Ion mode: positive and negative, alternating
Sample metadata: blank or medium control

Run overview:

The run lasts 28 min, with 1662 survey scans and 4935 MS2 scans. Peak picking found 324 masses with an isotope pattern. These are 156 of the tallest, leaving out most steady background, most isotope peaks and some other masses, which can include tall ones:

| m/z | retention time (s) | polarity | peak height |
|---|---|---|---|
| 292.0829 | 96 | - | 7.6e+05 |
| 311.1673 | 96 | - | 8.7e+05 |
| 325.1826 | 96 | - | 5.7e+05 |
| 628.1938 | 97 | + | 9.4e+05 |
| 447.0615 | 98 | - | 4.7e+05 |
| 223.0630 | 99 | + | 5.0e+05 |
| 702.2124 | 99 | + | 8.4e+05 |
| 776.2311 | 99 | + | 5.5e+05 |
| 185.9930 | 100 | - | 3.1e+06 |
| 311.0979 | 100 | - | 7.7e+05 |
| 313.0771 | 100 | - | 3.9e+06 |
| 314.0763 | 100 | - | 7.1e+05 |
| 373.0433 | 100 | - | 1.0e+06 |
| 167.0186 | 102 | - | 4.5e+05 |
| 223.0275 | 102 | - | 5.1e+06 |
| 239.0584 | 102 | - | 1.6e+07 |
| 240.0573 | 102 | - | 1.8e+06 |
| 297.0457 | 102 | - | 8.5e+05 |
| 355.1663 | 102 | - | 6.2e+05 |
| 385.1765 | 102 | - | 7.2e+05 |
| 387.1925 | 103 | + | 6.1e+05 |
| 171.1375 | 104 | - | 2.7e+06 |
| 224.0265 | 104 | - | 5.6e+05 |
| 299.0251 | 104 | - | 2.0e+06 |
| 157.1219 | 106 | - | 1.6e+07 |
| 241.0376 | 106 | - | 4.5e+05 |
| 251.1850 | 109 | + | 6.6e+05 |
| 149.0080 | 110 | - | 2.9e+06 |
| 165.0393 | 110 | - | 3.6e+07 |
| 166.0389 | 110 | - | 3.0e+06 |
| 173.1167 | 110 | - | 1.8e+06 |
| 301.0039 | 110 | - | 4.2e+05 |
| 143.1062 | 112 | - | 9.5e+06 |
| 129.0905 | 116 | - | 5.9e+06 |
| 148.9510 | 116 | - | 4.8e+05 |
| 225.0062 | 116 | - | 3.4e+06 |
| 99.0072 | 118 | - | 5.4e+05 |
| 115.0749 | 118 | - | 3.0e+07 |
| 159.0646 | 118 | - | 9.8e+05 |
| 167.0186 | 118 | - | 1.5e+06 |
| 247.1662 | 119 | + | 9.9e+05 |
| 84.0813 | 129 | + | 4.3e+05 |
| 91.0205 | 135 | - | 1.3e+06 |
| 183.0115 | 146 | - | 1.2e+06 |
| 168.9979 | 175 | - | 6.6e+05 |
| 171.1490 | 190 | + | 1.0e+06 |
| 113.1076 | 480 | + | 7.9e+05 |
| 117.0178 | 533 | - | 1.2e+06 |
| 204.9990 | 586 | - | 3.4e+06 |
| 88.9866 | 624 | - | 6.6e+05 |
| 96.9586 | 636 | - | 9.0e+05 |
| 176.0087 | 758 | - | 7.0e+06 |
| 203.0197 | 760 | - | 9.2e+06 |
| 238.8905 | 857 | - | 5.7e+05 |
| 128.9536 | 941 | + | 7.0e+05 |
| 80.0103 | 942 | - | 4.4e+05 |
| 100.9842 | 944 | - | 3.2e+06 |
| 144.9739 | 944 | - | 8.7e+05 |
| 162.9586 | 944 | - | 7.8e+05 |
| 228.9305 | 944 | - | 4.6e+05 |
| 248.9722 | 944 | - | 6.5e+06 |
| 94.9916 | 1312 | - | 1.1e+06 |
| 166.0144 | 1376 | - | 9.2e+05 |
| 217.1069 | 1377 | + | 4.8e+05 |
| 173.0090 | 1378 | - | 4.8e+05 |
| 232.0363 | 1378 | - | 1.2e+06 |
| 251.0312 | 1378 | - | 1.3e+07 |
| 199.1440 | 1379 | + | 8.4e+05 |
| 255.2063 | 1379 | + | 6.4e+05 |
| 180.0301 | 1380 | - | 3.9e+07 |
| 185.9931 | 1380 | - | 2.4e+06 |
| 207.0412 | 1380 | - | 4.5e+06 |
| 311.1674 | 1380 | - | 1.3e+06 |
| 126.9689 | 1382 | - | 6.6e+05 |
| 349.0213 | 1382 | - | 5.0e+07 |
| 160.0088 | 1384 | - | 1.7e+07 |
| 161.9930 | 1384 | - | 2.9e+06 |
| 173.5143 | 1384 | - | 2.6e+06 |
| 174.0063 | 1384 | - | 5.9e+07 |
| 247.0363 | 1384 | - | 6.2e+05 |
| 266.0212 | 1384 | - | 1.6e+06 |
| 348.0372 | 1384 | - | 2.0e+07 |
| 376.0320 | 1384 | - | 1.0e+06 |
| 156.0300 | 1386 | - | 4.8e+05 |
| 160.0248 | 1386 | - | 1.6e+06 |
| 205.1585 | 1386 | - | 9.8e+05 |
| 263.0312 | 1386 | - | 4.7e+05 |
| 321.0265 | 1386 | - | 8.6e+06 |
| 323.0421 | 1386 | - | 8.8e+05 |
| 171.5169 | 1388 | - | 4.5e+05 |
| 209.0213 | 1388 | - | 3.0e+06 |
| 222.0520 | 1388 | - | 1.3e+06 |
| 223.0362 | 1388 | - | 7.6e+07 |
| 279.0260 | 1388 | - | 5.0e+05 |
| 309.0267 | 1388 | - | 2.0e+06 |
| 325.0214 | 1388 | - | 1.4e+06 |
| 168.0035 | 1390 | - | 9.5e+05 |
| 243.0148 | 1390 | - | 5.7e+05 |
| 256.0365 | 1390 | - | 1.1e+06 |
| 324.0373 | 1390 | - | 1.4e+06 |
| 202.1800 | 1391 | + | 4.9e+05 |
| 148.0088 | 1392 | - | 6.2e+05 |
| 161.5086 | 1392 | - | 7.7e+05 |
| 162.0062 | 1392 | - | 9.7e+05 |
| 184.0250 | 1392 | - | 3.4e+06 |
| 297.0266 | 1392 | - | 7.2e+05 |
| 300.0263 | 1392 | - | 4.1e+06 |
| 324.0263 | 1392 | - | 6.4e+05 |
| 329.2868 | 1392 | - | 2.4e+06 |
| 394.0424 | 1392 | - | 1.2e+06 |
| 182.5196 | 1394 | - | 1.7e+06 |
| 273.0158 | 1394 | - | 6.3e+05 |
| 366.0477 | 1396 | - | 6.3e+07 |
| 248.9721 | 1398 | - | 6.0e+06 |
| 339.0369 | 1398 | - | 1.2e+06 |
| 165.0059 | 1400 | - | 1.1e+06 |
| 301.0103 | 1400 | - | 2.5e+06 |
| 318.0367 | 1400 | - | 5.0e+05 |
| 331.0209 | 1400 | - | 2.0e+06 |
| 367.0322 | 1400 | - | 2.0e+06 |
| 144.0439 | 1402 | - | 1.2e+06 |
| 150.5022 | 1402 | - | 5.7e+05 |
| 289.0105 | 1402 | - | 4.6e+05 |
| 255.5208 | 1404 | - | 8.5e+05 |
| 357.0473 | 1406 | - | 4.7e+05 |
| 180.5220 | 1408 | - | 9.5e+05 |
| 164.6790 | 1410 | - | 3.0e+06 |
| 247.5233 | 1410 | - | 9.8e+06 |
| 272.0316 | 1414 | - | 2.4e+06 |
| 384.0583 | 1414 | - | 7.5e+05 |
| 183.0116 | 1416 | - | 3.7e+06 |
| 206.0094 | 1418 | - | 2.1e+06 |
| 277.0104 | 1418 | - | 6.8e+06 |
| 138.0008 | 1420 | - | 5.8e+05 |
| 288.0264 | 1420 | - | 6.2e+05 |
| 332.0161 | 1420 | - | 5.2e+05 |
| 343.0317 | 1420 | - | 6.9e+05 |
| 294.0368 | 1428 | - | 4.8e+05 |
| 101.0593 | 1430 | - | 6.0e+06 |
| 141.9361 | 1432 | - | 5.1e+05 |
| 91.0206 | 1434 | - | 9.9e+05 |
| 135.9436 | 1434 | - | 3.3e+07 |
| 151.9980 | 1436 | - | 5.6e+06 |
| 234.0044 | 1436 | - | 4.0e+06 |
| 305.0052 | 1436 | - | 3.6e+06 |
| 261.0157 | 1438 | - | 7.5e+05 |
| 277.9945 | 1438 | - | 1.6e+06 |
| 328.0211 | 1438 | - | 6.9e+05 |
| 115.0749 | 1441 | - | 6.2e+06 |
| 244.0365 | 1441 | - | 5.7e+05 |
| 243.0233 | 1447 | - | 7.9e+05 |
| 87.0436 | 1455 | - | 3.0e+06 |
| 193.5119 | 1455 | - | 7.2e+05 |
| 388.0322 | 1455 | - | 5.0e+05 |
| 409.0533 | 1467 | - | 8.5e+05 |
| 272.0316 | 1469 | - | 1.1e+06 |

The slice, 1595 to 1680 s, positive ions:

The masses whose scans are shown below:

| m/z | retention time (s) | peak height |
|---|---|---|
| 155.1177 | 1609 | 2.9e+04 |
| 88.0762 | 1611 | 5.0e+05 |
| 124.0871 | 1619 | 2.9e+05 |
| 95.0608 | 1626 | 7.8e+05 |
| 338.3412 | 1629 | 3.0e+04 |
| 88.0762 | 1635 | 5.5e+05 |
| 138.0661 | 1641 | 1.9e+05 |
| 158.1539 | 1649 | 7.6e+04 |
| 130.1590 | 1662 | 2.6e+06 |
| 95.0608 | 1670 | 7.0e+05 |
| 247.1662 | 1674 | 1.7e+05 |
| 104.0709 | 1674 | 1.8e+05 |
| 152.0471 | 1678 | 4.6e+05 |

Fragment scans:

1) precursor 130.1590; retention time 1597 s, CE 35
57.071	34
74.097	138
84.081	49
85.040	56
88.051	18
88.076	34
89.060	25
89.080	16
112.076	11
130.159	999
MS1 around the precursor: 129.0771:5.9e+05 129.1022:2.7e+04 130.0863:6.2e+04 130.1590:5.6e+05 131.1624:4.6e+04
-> The ion is C8H20N+.

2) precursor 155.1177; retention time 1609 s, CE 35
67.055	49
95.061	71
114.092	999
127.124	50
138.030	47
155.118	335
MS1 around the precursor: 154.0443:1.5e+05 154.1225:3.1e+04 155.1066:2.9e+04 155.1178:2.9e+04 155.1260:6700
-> The ion is C8H15N2O+. Estimated probability 0.99.
Peak assignments: 155.118 precursor; 127.124 C7H15N2+ loss of CO; 114.092 C6H12NO+ loss of C2H3N; 95.061 C5H7N2+ loss of C3H8O; 67.055 C5H7+ loss of C3H8N2O

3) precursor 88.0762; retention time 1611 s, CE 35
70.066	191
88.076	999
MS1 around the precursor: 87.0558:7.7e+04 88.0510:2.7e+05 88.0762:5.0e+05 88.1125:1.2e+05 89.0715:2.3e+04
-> Likely formula C4H9NO ([M+H]+, ion C4H10NO+). Estimated probability 0.97.
Candidates, with the chance of each: 0.09 2-(1-Aziridinyl)ethanol, OCCN1CC1 as [M+H]+; 0.06 Morpholine, C1COCCN1 as [M+H]+; 0.05 Diethanolamine, OCCNCCO as [M+H-H2O]+; 0.04 pyrrolidin-3-ol, OC1CCNC1 as [M+H]+; 0.76 none of these
Peak assignments: 88.076 precursor; 70.066 C4H8N+ loss of H2O

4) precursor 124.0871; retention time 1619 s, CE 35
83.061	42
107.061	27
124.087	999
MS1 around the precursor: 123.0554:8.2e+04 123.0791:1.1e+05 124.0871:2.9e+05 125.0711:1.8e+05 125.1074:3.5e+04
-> The ion is C6H10N3+. Estimated probability 0.98. Likely class: Diazines. This scan alone may not settle the call.
Peak assignments: 124.087 precursor; 107.061 C6H7N2+ loss of NH3; 83.061 C4H7N2+ loss of C2H3N

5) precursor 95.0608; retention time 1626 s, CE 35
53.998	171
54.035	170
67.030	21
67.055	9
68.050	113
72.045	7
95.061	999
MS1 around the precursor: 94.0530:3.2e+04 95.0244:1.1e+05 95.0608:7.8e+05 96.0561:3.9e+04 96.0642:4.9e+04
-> The ion is C5H7N2+. Estimated probability 1.00.
Peak assignments: 95.061 precursor; 68.050 C4H6N+ loss of HCN; 67.030 C3H3N2+ loss of C2H4; 54.035 C3H4N+ loss of C2H3N

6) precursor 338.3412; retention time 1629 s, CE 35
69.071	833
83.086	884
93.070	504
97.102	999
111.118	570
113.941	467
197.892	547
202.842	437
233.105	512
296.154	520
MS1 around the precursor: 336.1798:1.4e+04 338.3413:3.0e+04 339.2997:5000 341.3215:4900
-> Ion formula probably C22H44NO+. This scan alone may not settle the call. Estimated probability 0.76.
Peak assignments: 111.118 C8H15+; 97.102 C7H13+; 93.070 C7H9+; 83.086 C6H11+; 69.071 C5H9+

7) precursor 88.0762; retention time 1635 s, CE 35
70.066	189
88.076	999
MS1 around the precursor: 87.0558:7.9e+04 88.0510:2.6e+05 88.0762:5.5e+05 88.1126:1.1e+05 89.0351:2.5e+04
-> Likely formula C4H9NO ([M+H]+, ion C4H10NO+). This scan alone may not settle the call. Estimated probability 0.80.
Candidates for C4H9NO [M+H]+, with the chance of each: 0.29 2-(1-Aziridinyl)ethanol, OCCN1CC1; 0.06 (1-methylaziridin-2-yl)methanol, CN1CC1CO; 0.06 3-amino-2-methylprop-2-en-1-ol, CC(=CN)CO; 0.59 none of these
Peak assignments: 88.076 precursor; 70.066 C4H8N+ loss of H2O

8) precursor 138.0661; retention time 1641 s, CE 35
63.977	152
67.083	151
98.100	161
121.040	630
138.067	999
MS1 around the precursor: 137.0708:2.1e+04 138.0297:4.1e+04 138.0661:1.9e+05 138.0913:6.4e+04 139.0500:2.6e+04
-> Ion formula probably C6H8N3O+. Estimated probability 0.89.
Candidates for C6H7N3O [M+H]+, with the chance of each: 0.32 isoniazid, NNC(=O)c1ccncc1; 0.05 Nicotinic acid hydrazide, NNC(=O)c1cccnc1; 0.63 none of these
Peak assignments: 138.067 precursor; 121.040 C6H5N2O+ loss of NH3

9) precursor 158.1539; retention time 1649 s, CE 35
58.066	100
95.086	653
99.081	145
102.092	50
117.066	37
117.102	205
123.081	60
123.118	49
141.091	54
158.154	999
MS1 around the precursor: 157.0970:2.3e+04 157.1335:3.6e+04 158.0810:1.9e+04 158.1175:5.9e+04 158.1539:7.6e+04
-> Likely formula C9H19NO ([M+H]+, ion C9H20NO+). Estimated probability 0.70. The spectrum may be mixed.
Peak assignments: 158.154 precursor; 123.118 C9H15+ loss of H2O + NH3; 102.092 C5H12NO+ loss of C4H8; 99.081 C6H11O+ loss of C3H9N; 95.086 C7H11+; 58.066 C3H8N+

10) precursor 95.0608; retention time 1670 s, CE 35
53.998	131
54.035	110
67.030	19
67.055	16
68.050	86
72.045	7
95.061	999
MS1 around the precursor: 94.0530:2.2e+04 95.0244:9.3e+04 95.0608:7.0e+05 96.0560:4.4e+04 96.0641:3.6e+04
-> The ion is C5H7N2+. Estimated probability 0.93.
Peak assignments: 95.061 precursor; 68.050 C4H6N+ loss of HCN; 67.030 C3H3N2+ loss of C2H4; 54.035 C3H4N+ loss of C2H3N

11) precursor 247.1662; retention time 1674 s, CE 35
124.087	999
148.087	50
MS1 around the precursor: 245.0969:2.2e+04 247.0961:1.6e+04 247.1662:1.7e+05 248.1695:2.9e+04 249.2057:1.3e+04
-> Ion formula probably C12H19N6+. This spectrum alone may not be enough to confirm it. Estimated probability 0.83.
Peak assignments: 148.087 C8H10N3+ loss of C4H9N3; 124.087 C6H10N3+

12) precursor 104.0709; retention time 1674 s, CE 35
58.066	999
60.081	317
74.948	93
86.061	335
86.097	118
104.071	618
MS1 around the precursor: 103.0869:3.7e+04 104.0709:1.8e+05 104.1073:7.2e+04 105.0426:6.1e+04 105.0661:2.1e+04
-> Likely formula C4H9NO2 ([M+H]+, ion C4H10NO2+). Estimated probability 0.72.
Peak assignments: 104.071 precursor; 86.061 C4H8NO+ loss of H2O; 60.081 C3H10N+ loss of CO2; 58.066 C3H8N+ loss of CH2O2

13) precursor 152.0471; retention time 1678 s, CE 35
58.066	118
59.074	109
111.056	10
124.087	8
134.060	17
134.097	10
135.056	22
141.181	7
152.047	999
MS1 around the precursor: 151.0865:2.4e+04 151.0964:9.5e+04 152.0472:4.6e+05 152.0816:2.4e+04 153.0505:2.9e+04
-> Likely formula C6H11NO ([M+K]+, ion C6H11KNO+). Another ion of the same compound would help confirm this. Estimated probability 0.79.
Peak assignments: 152.047 precursor; 58.066 C3H8N+ loss of C3H3KO

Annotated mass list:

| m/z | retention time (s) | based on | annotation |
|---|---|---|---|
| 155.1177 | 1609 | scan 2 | C8H15N2O+ |
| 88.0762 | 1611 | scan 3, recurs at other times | probably C4H9NO [M+H]+ (perhaps background, or a peak's tail) |
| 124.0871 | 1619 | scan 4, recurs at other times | probably C6H10N3+ (perhaps background, or a peak's tail) |
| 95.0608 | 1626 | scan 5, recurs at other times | C5H7N2+ (perhaps background, or a peak's tail) |
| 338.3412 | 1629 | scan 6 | tentatively C22H44NO+ |
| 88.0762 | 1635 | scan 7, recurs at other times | probably C4H9NO [M+H]+ (perhaps background, or a peak's tail) |
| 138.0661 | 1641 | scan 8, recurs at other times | tentatively C6H8N3O+ (perhaps background, or a peak's tail) |
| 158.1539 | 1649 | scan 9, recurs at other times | probably C9H19NO [M+H]+ (the spectrum may be mixed) (perhaps background, or a peak's tail) |
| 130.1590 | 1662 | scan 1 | probably C8H20N+ |
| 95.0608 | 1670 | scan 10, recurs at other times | C5H7N2+ (perhaps background, or a peak's tail) |
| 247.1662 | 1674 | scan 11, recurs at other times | tentatively C12H19N6+ (perhaps background, or a peak's tail) |
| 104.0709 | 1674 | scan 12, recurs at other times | probably C4H9NO2 [M+H]+ (perhaps background, or a peak's tail) |
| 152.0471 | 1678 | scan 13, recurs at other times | probably C6H11NO [M+K]+ (perhaps background, or a peak's tail) |